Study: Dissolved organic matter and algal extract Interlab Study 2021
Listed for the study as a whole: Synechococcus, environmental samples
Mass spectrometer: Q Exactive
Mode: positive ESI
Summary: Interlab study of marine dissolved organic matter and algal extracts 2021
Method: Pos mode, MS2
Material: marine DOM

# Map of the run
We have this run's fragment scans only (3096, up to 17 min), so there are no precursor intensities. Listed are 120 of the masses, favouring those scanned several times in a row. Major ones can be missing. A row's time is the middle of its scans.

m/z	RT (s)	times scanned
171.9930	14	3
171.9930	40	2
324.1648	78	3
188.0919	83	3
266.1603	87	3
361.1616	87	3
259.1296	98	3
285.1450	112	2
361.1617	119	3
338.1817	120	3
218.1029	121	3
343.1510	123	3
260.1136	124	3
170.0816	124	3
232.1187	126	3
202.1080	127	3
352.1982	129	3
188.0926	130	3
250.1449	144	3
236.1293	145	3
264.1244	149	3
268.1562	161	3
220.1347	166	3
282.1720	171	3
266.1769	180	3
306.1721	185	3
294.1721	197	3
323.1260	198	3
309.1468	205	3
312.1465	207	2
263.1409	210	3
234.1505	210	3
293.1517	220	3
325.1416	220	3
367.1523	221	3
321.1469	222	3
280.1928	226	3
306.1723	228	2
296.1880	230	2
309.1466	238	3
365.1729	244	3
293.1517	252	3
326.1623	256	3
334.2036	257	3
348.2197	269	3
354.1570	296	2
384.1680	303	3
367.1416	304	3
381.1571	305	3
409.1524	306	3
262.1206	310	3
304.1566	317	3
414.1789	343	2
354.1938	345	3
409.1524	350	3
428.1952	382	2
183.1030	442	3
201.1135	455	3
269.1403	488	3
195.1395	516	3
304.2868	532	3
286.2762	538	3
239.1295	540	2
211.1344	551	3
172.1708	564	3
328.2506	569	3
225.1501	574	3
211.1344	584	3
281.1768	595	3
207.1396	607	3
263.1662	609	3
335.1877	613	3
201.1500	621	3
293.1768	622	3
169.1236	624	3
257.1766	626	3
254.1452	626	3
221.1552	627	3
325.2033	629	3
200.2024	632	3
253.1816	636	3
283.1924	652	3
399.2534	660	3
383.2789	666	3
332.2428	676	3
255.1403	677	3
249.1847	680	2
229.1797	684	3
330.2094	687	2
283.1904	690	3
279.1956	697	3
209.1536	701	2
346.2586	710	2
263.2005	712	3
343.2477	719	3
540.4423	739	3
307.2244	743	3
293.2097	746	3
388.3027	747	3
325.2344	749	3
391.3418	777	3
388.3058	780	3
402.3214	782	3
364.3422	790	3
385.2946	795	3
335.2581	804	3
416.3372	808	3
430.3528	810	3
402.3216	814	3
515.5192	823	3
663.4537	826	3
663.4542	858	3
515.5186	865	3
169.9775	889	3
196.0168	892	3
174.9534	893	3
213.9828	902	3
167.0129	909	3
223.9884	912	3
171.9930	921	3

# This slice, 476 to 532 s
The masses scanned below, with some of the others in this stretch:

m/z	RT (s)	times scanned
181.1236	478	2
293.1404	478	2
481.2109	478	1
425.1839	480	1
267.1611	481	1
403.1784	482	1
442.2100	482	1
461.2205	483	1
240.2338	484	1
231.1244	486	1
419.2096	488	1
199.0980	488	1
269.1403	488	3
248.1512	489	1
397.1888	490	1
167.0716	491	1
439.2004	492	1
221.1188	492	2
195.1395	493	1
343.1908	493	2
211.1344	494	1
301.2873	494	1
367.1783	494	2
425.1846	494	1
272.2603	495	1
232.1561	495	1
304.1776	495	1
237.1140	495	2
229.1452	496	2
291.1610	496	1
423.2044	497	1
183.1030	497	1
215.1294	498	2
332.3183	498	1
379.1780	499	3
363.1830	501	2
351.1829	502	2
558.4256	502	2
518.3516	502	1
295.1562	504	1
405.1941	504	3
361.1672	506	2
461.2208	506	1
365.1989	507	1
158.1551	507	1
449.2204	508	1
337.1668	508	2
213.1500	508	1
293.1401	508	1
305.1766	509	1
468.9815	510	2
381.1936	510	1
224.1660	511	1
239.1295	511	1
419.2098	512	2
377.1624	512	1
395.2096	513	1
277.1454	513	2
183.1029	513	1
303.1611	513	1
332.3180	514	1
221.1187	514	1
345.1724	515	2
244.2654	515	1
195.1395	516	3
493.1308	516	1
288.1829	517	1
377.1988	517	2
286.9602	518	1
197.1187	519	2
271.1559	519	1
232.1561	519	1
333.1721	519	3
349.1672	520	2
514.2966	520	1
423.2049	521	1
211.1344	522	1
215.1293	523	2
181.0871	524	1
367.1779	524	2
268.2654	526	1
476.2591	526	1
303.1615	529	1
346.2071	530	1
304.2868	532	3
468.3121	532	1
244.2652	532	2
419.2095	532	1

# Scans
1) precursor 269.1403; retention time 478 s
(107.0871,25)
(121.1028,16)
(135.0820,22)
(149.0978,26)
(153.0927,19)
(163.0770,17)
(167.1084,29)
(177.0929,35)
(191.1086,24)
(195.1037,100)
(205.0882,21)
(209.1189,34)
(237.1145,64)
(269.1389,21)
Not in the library, but it fragments like Methyl jasmonate (CCC=CCC1C(=O)CCC1CC(=O)OC) offset by +43.9898 = +CO2. Likely C14H20O5, observed as [M+H]+. The scaffold is a hypothesis.
Assigned peaks: 269.1389 precursor; 237.1145 C13H17O4+ loss of CH4O; 209.1189 C12H17O3+ loss of C2H4O2; 195.1037 C11H15O3+ loss of C3H6O2; 191.1086 C12H15O2+ loss of C2H6O3; 177.0929 C11H13O2+ loss of C3H8O3; 167.1084 C10H15O2+; 163.0770 C10H11O2+; 153.0927 C9H13O2+; 149.0978 C10H13O+; 107.0871 C8H11+

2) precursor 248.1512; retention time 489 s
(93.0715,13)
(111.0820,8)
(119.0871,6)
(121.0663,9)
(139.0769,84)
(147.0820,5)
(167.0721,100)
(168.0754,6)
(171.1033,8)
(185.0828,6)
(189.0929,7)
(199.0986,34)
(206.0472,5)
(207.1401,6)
C11H22NO5+; most likely C11H18O5 as [M+NH4]+. No structure assigned.
Assigned peaks: 199.0986 C10H15O4+; 185.0828 C9H13O4+; 171.1033 C9H15O3+ loss of C2H7NO2; 167.0721 C9H11O3+; 147.0820 C10H11O+; 139.0769 C8H11O2+; 121.0663 C8H9O+; 119.0871 C9H11+; 111.0820 C7H11O+; 93.0715 C7H9+

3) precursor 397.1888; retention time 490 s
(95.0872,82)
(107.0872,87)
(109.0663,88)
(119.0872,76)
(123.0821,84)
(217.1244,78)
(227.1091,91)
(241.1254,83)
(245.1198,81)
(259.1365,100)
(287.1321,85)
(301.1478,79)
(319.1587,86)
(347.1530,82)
C20H29O8+; most likely C20H28O8 as [M+H]+. No structure assigned.
Assigned peaks: 347.1530 C19H23O6+; 319.1587 C18H23O5+ loss of C2H6O3; 301.1478 C18H21O4+; 287.1321 C17H19O4+; 259.1365 C16H19O3+; 245.1198 C15H17O3+; 217.1244 C14H17O2+; 119.0872 C9H11+; 109.0663 C7H9O+; 107.0872 C8H11+; 95.0872 C7H11+

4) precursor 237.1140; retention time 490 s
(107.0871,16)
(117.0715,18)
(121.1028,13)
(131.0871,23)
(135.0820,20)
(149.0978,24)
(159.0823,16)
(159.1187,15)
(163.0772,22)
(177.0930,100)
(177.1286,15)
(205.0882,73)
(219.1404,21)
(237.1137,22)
Ion formula C13H17O4+; adduct and structure open.
Assigned peaks: 237.1137 precursor; 205.0882 C12H13O3+ loss of CH4O; 177.0930 C11H13O2+ loss of C2H4O2; 163.0772 C10H11O2+ loss of C3H6O2; 159.1187 C12H15+ loss of CH2O4; 159.0823 C11H11O+ loss of C2H6O3; 149.0978 C10H13O+ loss of C3H4O3; 131.0871 C10H11+; 117.0715 C9H9+; 107.0871 C8H11+

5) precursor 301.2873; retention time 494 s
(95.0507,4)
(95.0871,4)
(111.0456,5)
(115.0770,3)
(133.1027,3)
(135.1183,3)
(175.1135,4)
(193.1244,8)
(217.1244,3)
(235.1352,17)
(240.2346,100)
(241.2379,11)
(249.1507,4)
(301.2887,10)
C17H37N2O2+; most likely C17H36N2O2 as [M+H]+. No structure assigned.
Assigned peaks: 301.2887 precursor; 240.2346 C15H30NO+ loss of C2H7NO; 111.0456 C6H7O2+

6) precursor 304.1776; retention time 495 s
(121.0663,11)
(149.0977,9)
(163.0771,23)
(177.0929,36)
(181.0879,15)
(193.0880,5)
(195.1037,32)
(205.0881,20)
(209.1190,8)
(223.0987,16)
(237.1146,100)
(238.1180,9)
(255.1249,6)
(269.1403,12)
C14H26NO6+; most likely C14H22O6 as [M+NH4]+. No structure assigned.
Assigned peaks: 269.1403 C14H21O5+ loss of H2O + NH3; 255.1249 C13H19O5+; 237.1146 C13H17O4+; 223.0987 C12H15O4+; 209.1190 C12H17O3+; 205.0881 C12H13O3+; 195.1037 C11H15O3+; 193.0880 C11H13O3+; 177.0929 C11H13O2+; 163.0771 C10H11O2+; 149.0977 C10H13O+; 121.0663 C8H9O+

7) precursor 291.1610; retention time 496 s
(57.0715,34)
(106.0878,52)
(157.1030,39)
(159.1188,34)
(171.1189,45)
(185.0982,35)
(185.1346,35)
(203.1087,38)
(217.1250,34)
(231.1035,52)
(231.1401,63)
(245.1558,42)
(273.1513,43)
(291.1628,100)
Ion formula C17H23O4+; adduct and structure open. Likely class: Prenol lipids.
Assigned peaks: 291.1628 precursor; 273.1513 C17H21O3+ loss of H2O; 245.1558 C16H21O2+ loss of CH2O2; 231.1401 C15H19O2+ loss of C2H4O2; 231.1035 C14H15O3+ loss of C3H8O; 217.1250 C14H17O2+ loss of C3H6O2; 203.1087 C13H15O2+ loss of C4H8O2; 185.1346 C14H17+; 185.0982 C13H13O+; 171.1189 C13H15+; 159.1188 C12H15+; 157.1030 C12H13+; 57.0715 C4H9+

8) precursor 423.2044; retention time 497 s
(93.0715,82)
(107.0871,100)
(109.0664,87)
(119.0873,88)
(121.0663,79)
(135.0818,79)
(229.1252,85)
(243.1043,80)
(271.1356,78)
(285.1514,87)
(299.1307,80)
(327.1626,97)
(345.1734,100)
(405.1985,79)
C22H31O8+; most likely C22H30O8 as [M+H]+. No structure assigned.
Assigned peaks: 345.1734 C20H25O5+ loss of C2H6O3; 327.1626 C20H23O4+; 285.1514 C18H21O3+; 271.1356 C17H19O3+; 243.1043 C15H15O3+; 229.1252 C15H17O2+; 121.0663 C8H9O+; 119.0873 C9H11+; 109.0664 C7H9O+; 107.0871 C8H11+; 93.0715 C7H9+

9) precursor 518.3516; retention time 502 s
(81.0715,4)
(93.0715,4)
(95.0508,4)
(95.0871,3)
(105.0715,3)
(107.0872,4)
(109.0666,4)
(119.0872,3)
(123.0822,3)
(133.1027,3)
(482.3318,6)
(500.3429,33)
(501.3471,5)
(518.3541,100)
Ion formula C30H48NO6+; adduct and structure open.
Assigned peaks: 518.3541 precursor; 500.3429 C30H46NO5+ loss of H2O; 482.3318 C30H44NO4+ loss of 2 H2O; 119.0872 C9H11+; 109.0666 C7H9O+; 107.0872 C8H11+; 105.0715 C8H9+; 95.0871 C7H11+; 95.0508 C6H7O+; 93.0715 C7H9+; 81.0715 C6H9+

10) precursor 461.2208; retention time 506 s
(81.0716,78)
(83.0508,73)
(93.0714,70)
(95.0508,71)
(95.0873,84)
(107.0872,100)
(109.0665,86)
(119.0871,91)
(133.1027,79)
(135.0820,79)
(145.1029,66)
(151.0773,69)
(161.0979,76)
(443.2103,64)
Best ion formula, uncertain: C25H33O8+.
Assigned peaks: 443.2103 C25H31O7+ loss of H2O; 161.0979 C11H13O+; 151.0773 C9H11O2+; 119.0871 C9H11+; 109.0665 C7H9O+; 107.0872 C8H11+; 95.0873 C7H11+; 95.0508 C6H7O+; 93.0714 C7H9+; 83.0508 C5H7O+; 81.0716 C6H9+

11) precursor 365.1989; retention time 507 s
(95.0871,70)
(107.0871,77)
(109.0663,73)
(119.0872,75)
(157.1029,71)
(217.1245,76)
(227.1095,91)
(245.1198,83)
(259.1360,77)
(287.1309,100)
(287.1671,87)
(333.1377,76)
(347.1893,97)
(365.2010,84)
C20H29O6+; most likely C20H28O6 as [M+H]+. No structure assigned.
Assigned peaks: 365.2010 precursor; 347.1893 C20H27O5+ loss of H2O; 287.1671 C18H23O3+ loss of C2H6O3; 287.1309 C17H19O4+; 259.1360 C16H19O3+; 245.1198 C15H17O3+; 217.1245 C14H17O2+; 157.1029 C12H13+; 119.0872 C9H11+; 109.0663 C7H9O+; 107.0871 C8H11+; 95.0871 C7H11+

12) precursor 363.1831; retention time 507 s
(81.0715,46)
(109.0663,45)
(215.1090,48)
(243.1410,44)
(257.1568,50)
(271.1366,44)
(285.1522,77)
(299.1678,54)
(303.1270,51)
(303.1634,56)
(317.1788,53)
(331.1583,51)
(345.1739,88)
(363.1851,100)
Ion formula C20H27O6+; adduct and structure open.
Assigned peaks: 363.1851 precursor; 345.1739 C20H25O5+ loss of H2O; 331.1583 C19H23O5+ loss of CH4O; 317.1788 C19H25O4+ loss of CH2O2; 303.1634 C18H23O4+ loss of C2H4O2; 303.1270 C17H19O5+ loss of C3H8O; 299.1678 C19H23O3+ loss of CH2O2 + H2O; 285.1522 C18H21O3+ loss of C2H6O3; 271.1366 C17H19O3+ loss of C3H8O3; 257.1568 C17H21O2+; 243.1410 C16H19O2+; 215.1090 C14H15O2+; 109.0663 C7H9O+; 81.0715 C6H9+

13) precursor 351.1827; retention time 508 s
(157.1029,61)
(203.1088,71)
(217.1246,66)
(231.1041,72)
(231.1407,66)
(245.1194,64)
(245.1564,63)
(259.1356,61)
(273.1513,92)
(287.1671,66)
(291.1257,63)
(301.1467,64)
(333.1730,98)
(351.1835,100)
C19H27O6+; most likely C19H26O6 as [M+H]+. No structure assigned.
Assigned peaks: 351.1835 precursor; 333.1730 C19H25O5+ loss of H2O; 301.1467 C18H21O4+; 291.1257 C16H19O5+ loss of C3H8O; 287.1671 C18H23O3+ loss of CH2O2 + H2O; 273.1513 C17H21O3+ loss of C2H6O3; 259.1356 C16H19O3+ loss of C3H8O3; 245.1564 C16H21O2+; 245.1194 C15H17O3+; 231.1407 C15H19O2+; 231.1041 C14H15O3+; 217.1246 C14H17O2+; 203.1088 C13H15O2+; 157.1029 C12H13+

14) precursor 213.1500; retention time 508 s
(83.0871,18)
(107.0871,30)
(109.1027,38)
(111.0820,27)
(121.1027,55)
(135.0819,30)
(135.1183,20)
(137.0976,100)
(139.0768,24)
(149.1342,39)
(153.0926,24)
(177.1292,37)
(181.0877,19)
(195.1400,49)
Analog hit: 5-Dodecanolide | CCCCCCCC1CCCC(=O)O1 | [M+H]+ | delta +13.9793 | +O -H2. Ion C12H21O3+, neutral C12H20O3. The link is tentative.
Assigned peaks: 195.1400 C12H19O2+ loss of H2O; 177.1292 C12H17O+ loss of 2 H2O; 153.0926 C9H13O2+ loss of C3H8O; 139.0768 C8H11O2+ loss of C4H10O; 137.0976 C9H13O+ loss of C3H8O2; 135.1183 C10H15+ loss of C2H6O3; 111.0820 C7H11O+; 109.1027 C8H13+; 107.0871 C8H11+; 83.0871 C6H11+

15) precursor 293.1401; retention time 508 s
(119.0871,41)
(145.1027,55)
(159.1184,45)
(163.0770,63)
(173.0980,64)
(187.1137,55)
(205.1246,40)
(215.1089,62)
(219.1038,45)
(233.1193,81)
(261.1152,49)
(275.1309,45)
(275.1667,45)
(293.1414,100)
Ion formula C16H21O5+; adduct and structure open.
Assigned peaks: 293.1414 precursor; 275.1309 C16H19O4+ loss of H2O; 261.1152 C15H17O4+ loss of CH4O; 233.1193 C14H17O3+ loss of C2H4O2; 219.1038 C13H15O3+ loss of C3H6O2; 215.1089 C14H15O2+ loss of C2H6O3; 205.1246 C13H17O2+ loss of C3H4O3; 187.1137 C13H15O+; 173.0980 C12H13O+; 163.0770 C10H11O2+; 159.1184 C12H15+; 119.0871 C9H11+

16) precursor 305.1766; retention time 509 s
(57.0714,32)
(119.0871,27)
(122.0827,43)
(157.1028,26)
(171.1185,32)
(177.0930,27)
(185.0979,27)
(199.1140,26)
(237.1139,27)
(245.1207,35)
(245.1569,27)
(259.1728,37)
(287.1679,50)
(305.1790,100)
Ion formula C18H25O4+; adduct and structure open.
Assigned peaks: 305.1790 precursor; 287.1679 C18H23O3+ loss of H2O; 259.1728 C17H23O2+ loss of CH2O2; 245.1569 C16H21O2+ loss of C2H4O2; 245.1207 C15H17O3+ loss of C3H8O; 237.1139 C13H17O4+ loss of C5H8; 199.1140 C14H15O+; 185.0979 C13H13O+; 177.0930 C11H13O2+; 171.1185 C13H15+; 157.1028 C12H13+; 119.0871 C9H11+; 57.0714 C4H9+

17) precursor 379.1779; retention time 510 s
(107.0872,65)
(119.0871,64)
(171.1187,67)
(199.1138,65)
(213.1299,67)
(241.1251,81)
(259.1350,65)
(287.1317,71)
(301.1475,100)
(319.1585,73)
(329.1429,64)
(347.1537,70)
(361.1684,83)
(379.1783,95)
C20H27O7+; most likely C20H26O7 as [M+H]+. No structure assigned.
Assigned peaks: 379.1783 precursor; 361.1684 C20H25O6+ loss of H2O; 347.1537 C19H23O6+ loss of CH4O; 329.1429 C19H21O5+; 319.1585 C18H23O5+ loss of C2H4O2; 301.1475 C18H21O4+ loss of C2H6O3; 287.1317 C17H19O4+ loss of C3H8O3; 259.1350 C16H19O3+; 241.1251 C16H17O2+; 213.1299 C15H17O+; 199.1138 C14H15O+; 171.1187 C13H15+; 119.0871 C9H11+; 107.0872 C8H11+

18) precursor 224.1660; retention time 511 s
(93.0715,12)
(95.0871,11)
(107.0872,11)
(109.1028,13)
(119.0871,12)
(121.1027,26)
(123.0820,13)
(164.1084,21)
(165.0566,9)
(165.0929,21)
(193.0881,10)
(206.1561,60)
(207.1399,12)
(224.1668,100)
Ion formula C13H22NO2+; adduct and structure open.
Assigned peaks: 224.1668 precursor; 207.1399 C13H19O2+ loss of NH3; 206.1561 C13H20NO+ loss of H2O; 165.0929 C10H13O2+ loss of C3H9N; 164.1084 C10H14NO+ loss of C3H8O; 119.0871 C9H11+; 109.1028 C8H13+; 107.0872 C8H11+; 95.0871 C7H11+; 93.0715 C7H9+

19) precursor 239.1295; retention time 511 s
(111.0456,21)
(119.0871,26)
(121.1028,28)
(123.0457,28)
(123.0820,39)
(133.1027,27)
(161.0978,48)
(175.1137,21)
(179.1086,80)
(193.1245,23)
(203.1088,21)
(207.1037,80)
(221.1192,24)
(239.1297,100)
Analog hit: Methyl jasmonate | CCC=CCC1C(=O)CCC1CC(=O)OC | [M+H]+ | delta +13.9793 | +O -H2. Ion C13H19O4+, neutral C13H18O4. Treat the relationship as a lead only.
Assigned peaks: 239.1297 precursor; 221.1192 C13H17O3+ loss of H2O; 207.1037 C12H15O3+ loss of CH4O; 203.1088 C13H15O2+ loss of 2 H2O; 193.1245 C12H17O2+ loss of CH2O2; 179.1086 C11H15O2+ loss of C2H4O2; 175.1137 C12H15O+ loss of CH2O2 + H2O; 161.0978 C11H13O+ loss of C2H6O3; 123.0457 C7H7O2+; 119.0871 C9H11+; 111.0456 C6H7O2+

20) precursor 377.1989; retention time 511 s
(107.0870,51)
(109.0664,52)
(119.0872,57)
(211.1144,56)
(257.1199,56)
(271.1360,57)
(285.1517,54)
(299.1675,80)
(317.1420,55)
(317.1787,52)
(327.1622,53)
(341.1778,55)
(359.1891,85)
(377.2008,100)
C21H29O6+; most likely C21H28O6 as [M+H]+. No structure assigned.
Assigned peaks: 377.2008 precursor; 359.1891 C21H27O5+ loss of H2O; 341.1778 C21H25O4+ loss of 2 H2O; 327.1622 C20H23O4+; 317.1787 C19H25O4+ loss of C2H4O2; 317.1420 C18H21O5+ loss of C3H8O; 299.1675 C19H23O3+ loss of C2H6O3; 285.1517 C18H21O3+ loss of C3H8O3; 271.1360 C17H19O3+; 257.1199 C16H17O3+; 211.1144 C15H15O+; 119.0872 C9H11+; 109.0664 C7H9O+; 107.0870 C8H11+

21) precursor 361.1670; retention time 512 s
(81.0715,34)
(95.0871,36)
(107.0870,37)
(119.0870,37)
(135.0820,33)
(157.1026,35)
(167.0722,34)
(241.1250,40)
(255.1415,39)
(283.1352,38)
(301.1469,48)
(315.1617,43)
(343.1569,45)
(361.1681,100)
Ion formula C20H25O6+; adduct and structure open.
Assigned peaks: 361.1681 precursor; 343.1569 C20H23O5+ loss of H2O; 315.1617 C19H23O4+ loss of CH2O2; 301.1469 C18H21O4+ loss of C2H4O2; 283.1352 C18H19O3+ loss of C2H6O3; 255.1415 C17H19O2+; 241.1250 C16H17O2+; 167.0722 C9H11O3+; 157.1026 C12H13+; 119.0870 C9H11+; 107.0870 C8H11+; 95.0871 C7H11+; 81.0715 C6H9+

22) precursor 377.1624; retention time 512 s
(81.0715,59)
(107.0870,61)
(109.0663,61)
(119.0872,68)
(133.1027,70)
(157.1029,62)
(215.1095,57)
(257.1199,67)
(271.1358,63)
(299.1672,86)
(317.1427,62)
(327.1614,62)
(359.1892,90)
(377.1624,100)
Ion formula C20H25O7+; adduct and structure open. This scan alone may not settle the call.
Assigned peaks: 377.1624 precursor; 317.1427 C18H21O5+ loss of C2H4O2; 299.1672 C19H23O3+ loss of CH2O4; 271.1358 C17H19O3+; 257.1199 C16H17O3+; 215.1095 C14H15O2+; 157.1029 C12H13+; 119.0872 C9H11+; 109.0663 C7H9O+; 107.0870 C8H11+; 81.0715 C6H9+

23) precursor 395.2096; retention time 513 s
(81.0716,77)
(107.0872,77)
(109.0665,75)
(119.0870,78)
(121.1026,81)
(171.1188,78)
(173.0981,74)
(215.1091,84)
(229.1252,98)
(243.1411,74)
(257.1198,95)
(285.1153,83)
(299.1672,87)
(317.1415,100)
Reads as calcium adduct ion (CaC18H33N3O4+).

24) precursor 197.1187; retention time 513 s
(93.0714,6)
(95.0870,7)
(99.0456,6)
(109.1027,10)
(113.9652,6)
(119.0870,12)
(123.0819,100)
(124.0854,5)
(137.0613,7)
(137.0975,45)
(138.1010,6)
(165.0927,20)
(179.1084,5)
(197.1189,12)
Ion formula C11H17O3+; adduct and structure open.
Assigned peaks: 197.1189 precursor; 179.1084 C11H15O2+ loss of H2O; 165.0927 C10H13O2+ loss of CH4O; 137.0975 C9H13O+ loss of C2H4O2; 137.0613 C8H9O2+ loss of C3H8O; 119.0870 C9H11+ loss of C2H6O3; 109.1027 C8H13+ loss of C3H4O3; 99.0456 C5H7O2+ loss of C6H10O; 95.0870 C7H11+; 93.0714 C7H9+

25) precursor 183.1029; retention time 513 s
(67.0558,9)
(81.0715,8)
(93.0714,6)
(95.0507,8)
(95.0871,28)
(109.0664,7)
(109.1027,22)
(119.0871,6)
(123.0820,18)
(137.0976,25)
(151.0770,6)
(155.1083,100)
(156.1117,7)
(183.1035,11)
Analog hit: Geranic acid | CC(C)=CCCC(C)=CC(=O)O | [M+H-H2O]+ | delta +31.9898 | +O2. That gives C10H15O3+. The link is tentative.
Assigned peaks: 183.1035 precursor; 155.1083 C9H15O2+ loss of CO; 109.1027 C8H13+ loss of C2H2O3; 109.0664 C7H9O+ loss of C3H6O2; 95.0871 C7H11+ loss of C3H4O3; 95.0507 C6H7O+ loss of C4H8O2; 93.0714 C7H9+ loss of C3H6O3; 81.0715 C6H9+; 67.0558 C5H7+

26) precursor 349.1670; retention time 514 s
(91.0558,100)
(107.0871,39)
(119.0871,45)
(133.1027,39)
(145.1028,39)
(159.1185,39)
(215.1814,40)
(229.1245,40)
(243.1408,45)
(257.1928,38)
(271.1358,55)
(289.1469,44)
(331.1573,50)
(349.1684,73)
Ion formula C19H25O6+; adduct and structure open.
Assigned peaks: 349.1684 precursor; 331.1573 C19H23O5+ loss of H2O; 289.1469 C17H21O4+ loss of C2H4O2; 271.1358 C17H19O3+ loss of C2H6O3; 243.1408 C16H19O2+; 229.1245 C15H17O2+; 215.1814 C16H23+; 159.1185 C12H15+; 119.0871 C9H11+; 107.0871 C8H11+; 91.0558 C7H7+

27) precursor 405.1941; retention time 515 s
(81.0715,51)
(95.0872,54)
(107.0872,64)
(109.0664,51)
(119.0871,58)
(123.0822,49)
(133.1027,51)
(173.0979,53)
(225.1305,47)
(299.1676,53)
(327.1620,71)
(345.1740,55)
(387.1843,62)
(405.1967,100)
C22H29O7+; most likely C22H28O7 as [M+H]+. No structure assigned.
Assigned peaks: 405.1967 precursor; 387.1843 C22H27O6+ loss of H2O; 345.1740 C20H25O5+ loss of C2H4O2; 327.1620 C20H23O4+ loss of C2H6O3; 299.1676 C19H23O3+; 225.1305 C16H17O+; 173.0979 C12H13O+; 119.0871 C9H11+; 109.0664 C7H9O+; 107.0872 C8H11+; 95.0872 C7H11+; 81.0715 C6H9+

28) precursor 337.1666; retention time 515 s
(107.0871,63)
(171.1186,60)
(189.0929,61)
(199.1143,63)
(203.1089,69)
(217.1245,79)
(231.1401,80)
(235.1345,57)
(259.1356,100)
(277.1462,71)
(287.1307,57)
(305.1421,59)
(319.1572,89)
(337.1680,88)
Ion formula C18H25O6+; adduct and structure open.
Assigned peaks: 337.1680 precursor; 319.1572 C18H23O5+ loss of H2O; 305.1421 C17H21O5+ loss of CH4O; 287.1307 C17H19O4+; 277.1462 C16H21O4+ loss of C2H4O2; 259.1356 C16H19O3+ loss of C2H6O3; 235.1345 C14H19O3+; 231.1401 C15H19O2+; 217.1245 C14H17O2+; 203.1089 C13H15O2+; 199.1143 C14H15O+; 189.0929 C12H13O2+; 171.1186 C13H15+; 107.0871 C8H11+

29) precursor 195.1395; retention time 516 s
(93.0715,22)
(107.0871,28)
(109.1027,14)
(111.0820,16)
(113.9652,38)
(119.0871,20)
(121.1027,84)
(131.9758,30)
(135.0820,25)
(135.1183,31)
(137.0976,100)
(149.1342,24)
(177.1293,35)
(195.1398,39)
Ion formula C12H19O2+; adduct and structure open.
Assigned peaks: 195.1398 precursor; 177.1293 C12H17O+ loss of H2O; 149.1342 C11H17+ loss of CH2O2; 137.0976 C9H13O+ loss of C3H6O; 135.1183 C10H15+ loss of C2H4O2; 119.0871 C9H11+ loss of C3H8O2; 111.0820 C7H11O+ loss of C5H8O; 109.1027 C8H13+ loss of C4H6O2; 107.0871 C8H11+ loss of C4H8O2; 93.0715 C7H9+

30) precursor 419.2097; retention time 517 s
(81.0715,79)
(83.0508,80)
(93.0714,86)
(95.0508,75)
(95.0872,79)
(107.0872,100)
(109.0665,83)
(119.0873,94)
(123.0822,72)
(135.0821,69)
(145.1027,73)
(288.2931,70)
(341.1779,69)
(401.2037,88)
Ion formula C23H31O7+; adduct and structure open.
Assigned peaks: 341.1779 C21H25O4+ loss of C2H6O3; 119.0873 C9H11+; 109.0665 C7H9O+; 107.0872 C8H11+; 95.0872 C7H11+; 95.0508 C6H7O+; 93.0714 C7H9+; 83.0508 C5H7O+; 81.0715 C6H9+

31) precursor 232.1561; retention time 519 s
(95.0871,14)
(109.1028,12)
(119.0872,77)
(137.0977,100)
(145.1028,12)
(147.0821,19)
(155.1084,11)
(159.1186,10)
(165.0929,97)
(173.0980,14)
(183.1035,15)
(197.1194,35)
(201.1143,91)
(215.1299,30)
Ion formula C11H22NO4+; adduct and structure open.
Assigned peaks: 215.1299 C11H19O4+ loss of NH3; 201.1143 C10H17O4+ loss of CH5N; 197.1194 C11H17O3+ loss of H2O + NH3; 183.1035 C10H15O3+; 165.0929 C10H13O2+; 155.1084 C9H15O2+ loss of C2H7NO2; 147.0821 C10H11O+; 137.0977 C9H13O+; 119.0872 C9H11+; 109.1028 C8H13+; 95.0871 C7H11+

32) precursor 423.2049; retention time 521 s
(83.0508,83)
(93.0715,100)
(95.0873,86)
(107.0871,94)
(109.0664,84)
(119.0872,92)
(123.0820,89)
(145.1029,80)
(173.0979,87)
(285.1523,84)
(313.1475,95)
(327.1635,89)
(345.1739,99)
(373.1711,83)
C22H31O8+; most likely C22H30O8 as [M+H]+. No structure assigned.
Assigned peaks: 345.1739 C20H25O5+ loss of C2H6O3; 327.1635 C20H23O4+; 313.1475 C19H21O4+; 285.1523 C18H21O3+; 173.0979 C12H13O+; 119.0872 C9H11+; 109.0664 C7H9O+; 107.0871 C8H11+; 95.0873 C7H11+; 93.0715 C7H9+; 83.0508 C5H7O+

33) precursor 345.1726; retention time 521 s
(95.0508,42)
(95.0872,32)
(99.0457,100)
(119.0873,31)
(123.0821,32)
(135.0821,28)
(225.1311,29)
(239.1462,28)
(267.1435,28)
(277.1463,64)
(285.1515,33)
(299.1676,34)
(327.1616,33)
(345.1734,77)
Ion formula C20H25O5+; adduct and structure open.
Assigned peaks: 345.1734 precursor; 327.1616 C20H23O4+ loss of H2O; 299.1676 C19H23O3+ loss of CH2O2; 285.1515 C18H21O3+ loss of C2H4O2; 277.1463 C16H21O4+ loss of C4H4O; 239.1462 C17H19O+; 119.0873 C9H11+; 99.0457 C5H7O2+; 95.0872 C7H11+; 95.0508 C6H7O+

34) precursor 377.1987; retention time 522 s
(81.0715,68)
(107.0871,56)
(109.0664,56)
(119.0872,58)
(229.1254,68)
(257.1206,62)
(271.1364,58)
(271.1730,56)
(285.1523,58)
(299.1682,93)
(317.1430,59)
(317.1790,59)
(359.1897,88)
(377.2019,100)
C21H29O6+; most likely C21H28O6 as [M+H]+. No structure assigned.
Assigned peaks: 377.2019 precursor; 359.1897 C21H27O5+ loss of H2O; 317.1790 C19H25O4+ loss of C2H4O2; 317.1430 C18H21O5+ loss of C3H8O; 299.1682 C19H23O3+ loss of C2H6O3; 285.1523 C18H21O3+ loss of C3H8O3; 271.1730 C18H23O2+; 271.1364 C17H19O3+; 257.1206 C16H17O3+; 229.1254 C15H17O2+; 119.0872 C9H11+; 109.0664 C7H9O+; 107.0871 C8H11+; 81.0715 C6H9+

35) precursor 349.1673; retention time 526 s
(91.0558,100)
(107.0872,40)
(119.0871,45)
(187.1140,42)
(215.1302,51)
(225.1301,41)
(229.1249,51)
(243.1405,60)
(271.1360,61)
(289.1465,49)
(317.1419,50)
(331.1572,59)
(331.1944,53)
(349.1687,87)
Ion formula C19H25O6+; adduct and structure open.
Assigned peaks: 349.1687 precursor; 331.1572 C19H23O5+ loss of H2O; 317.1419 C18H21O5+ loss of CH4O; 289.1465 C17H21O4+ loss of C2H4O2; 271.1360 C17H19O3+ loss of C2H6O3; 243.1405 C16H19O2+; 229.1249 C15H17O2+; 225.1301 C16H17O+; 215.1302 C11H19O4+; 187.1140 C13H15O+; 119.0871 C9H11+; 107.0872 C8H11+; 91.0558 C7H7+

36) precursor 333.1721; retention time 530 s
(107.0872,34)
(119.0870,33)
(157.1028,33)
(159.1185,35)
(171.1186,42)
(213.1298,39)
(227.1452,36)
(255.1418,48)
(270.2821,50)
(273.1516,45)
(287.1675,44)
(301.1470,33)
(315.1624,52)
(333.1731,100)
Ion formula C19H25O5+; adduct and structure open.
Assigned peaks: 333.1731 precursor; 315.1624 C19H23O4+ loss of H2O; 301.1470 C18H21O4+ loss of CH4O; 287.1675 C18H23O3+ loss of CH2O2; 273.1516 C17H21O3+ loss of C2H4O2; 255.1418 C17H19O2+ loss of C2H6O3; 227.1452 C16H19O+; 213.1298 C15H17O+; 171.1186 C13H15+; 159.1185 C12H15+; 157.1028 C12H13+; 119.0870 C9H11+; 107.0872 C8H11+

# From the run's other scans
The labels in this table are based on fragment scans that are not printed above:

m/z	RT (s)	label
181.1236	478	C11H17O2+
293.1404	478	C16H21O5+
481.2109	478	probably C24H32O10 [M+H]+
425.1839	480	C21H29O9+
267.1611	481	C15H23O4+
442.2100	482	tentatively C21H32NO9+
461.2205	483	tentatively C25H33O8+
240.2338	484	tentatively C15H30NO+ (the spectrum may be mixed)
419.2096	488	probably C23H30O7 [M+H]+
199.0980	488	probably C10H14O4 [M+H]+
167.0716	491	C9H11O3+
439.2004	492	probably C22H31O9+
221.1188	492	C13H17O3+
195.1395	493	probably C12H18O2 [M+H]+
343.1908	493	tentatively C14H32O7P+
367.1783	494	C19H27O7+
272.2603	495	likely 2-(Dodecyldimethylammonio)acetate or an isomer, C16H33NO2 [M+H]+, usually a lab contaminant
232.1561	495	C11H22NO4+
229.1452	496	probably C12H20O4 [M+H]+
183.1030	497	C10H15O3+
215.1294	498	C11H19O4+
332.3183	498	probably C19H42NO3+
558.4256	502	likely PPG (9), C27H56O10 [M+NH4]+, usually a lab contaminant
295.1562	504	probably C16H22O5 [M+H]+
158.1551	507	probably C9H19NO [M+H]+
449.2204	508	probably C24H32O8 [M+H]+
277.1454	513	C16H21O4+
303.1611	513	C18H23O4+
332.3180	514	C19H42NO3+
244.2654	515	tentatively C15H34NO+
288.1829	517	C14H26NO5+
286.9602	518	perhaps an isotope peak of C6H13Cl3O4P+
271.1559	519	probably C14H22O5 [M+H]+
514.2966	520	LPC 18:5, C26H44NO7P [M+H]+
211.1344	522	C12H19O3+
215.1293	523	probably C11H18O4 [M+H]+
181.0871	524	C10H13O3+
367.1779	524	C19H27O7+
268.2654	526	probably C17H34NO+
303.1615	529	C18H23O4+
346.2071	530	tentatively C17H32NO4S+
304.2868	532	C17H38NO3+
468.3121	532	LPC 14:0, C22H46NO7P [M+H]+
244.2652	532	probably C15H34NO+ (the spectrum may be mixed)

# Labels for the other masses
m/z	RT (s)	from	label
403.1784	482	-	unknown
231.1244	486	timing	probably [M+H]+ of the molecule that gives 248.1512 (C11H18O5)
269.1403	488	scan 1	probably C14H20O5 [M+H]+
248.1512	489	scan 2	probably C11H18O5 [M+NH4]+
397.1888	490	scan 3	probably C20H28O8 [M+H]+
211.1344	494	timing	probably [M+H-H2O]+ of the molecule that gives 229.1452 (C12H20O4)
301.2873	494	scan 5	probably C17H36N2O2 [M+H]+
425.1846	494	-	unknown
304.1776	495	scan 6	probably C14H22O6 [M+NH4]+
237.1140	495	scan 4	C13H17O4+
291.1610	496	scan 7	C17H23O4+
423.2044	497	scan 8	probably C22H30O8 [M+H]+
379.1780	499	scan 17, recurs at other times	probably C20H26O7 [M+H]+ (perhaps background, or a peak's tail)
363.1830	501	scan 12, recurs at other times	C20H27O6+ (perhaps background, or a peak's tail)
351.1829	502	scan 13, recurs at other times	probably C19H26O6 [M+H]+ (perhaps background, or a peak's tail)
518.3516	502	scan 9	C30H48NO6+
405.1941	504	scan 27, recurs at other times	probably C22H28O7 [M+H]+ (perhaps background, or a peak's tail)
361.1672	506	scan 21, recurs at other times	C20H25O6+ (perhaps background, or a peak's tail)
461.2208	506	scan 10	tentatively C25H33O8+
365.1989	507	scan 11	probably C20H28O6 [M+H]+
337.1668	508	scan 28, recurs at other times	C18H25O6+ (perhaps background, or a peak's tail)
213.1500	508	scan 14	probably C12H20O3 [M+H]+
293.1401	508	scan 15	C16H21O5+
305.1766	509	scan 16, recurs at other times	C18H25O4+ (perhaps background, or a peak's tail)
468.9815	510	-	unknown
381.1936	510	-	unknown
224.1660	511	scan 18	C13H22NO2+
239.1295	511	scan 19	probably C13H18O4 [M+H]+
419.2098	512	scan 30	C23H31O7+
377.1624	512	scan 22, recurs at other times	probably C20H25O7+ (perhaps background, or a peak's tail)
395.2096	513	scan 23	probably a calcium adduct ion
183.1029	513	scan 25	C10H15O3+
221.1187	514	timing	probably [M+H-H2O]+ of the molecule that gives 239.1295 (C13H18O4)
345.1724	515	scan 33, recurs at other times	C20H25O5+ (perhaps background, or a peak's tail)
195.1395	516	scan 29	C12H19O2+
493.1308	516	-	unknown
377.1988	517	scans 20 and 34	probably C21H28O6 [M+H]+
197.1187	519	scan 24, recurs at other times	C11H17O3+ (perhaps background, or a peak's tail)
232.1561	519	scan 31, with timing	probably [M+NH4]+ of the molecule that gives 215.1293 (C11H18O4)
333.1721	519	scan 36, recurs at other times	C19H25O5+ (perhaps background, or a peak's tail)
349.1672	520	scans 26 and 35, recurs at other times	C19H25O6+ (perhaps background, or a peak's tail)
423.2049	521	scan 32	probably C22H30O8 [M+H]+
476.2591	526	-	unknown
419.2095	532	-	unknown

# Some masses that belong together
- At 489 s, 2 masses probably come from one molecule, C11H18O5: 248.1512 [M+NH4]+ and 231.1244 [M+H]+.
- At 496 s, 2 masses probably come from one molecule, C12H20O4: 229.1452 [M+H]+ and 211.1344 [M+H-H2O]+.
- At 511 s, 2 masses probably come from one molecule, C13H18O4: 239.1295 [M+H]+ and 221.1187 [M+H-H2O]+.
- At 523 s, 2 masses probably come from one molecule, C11H18O4: 215.1293 [M+H]+ and 232.1561 [M+NH4]+.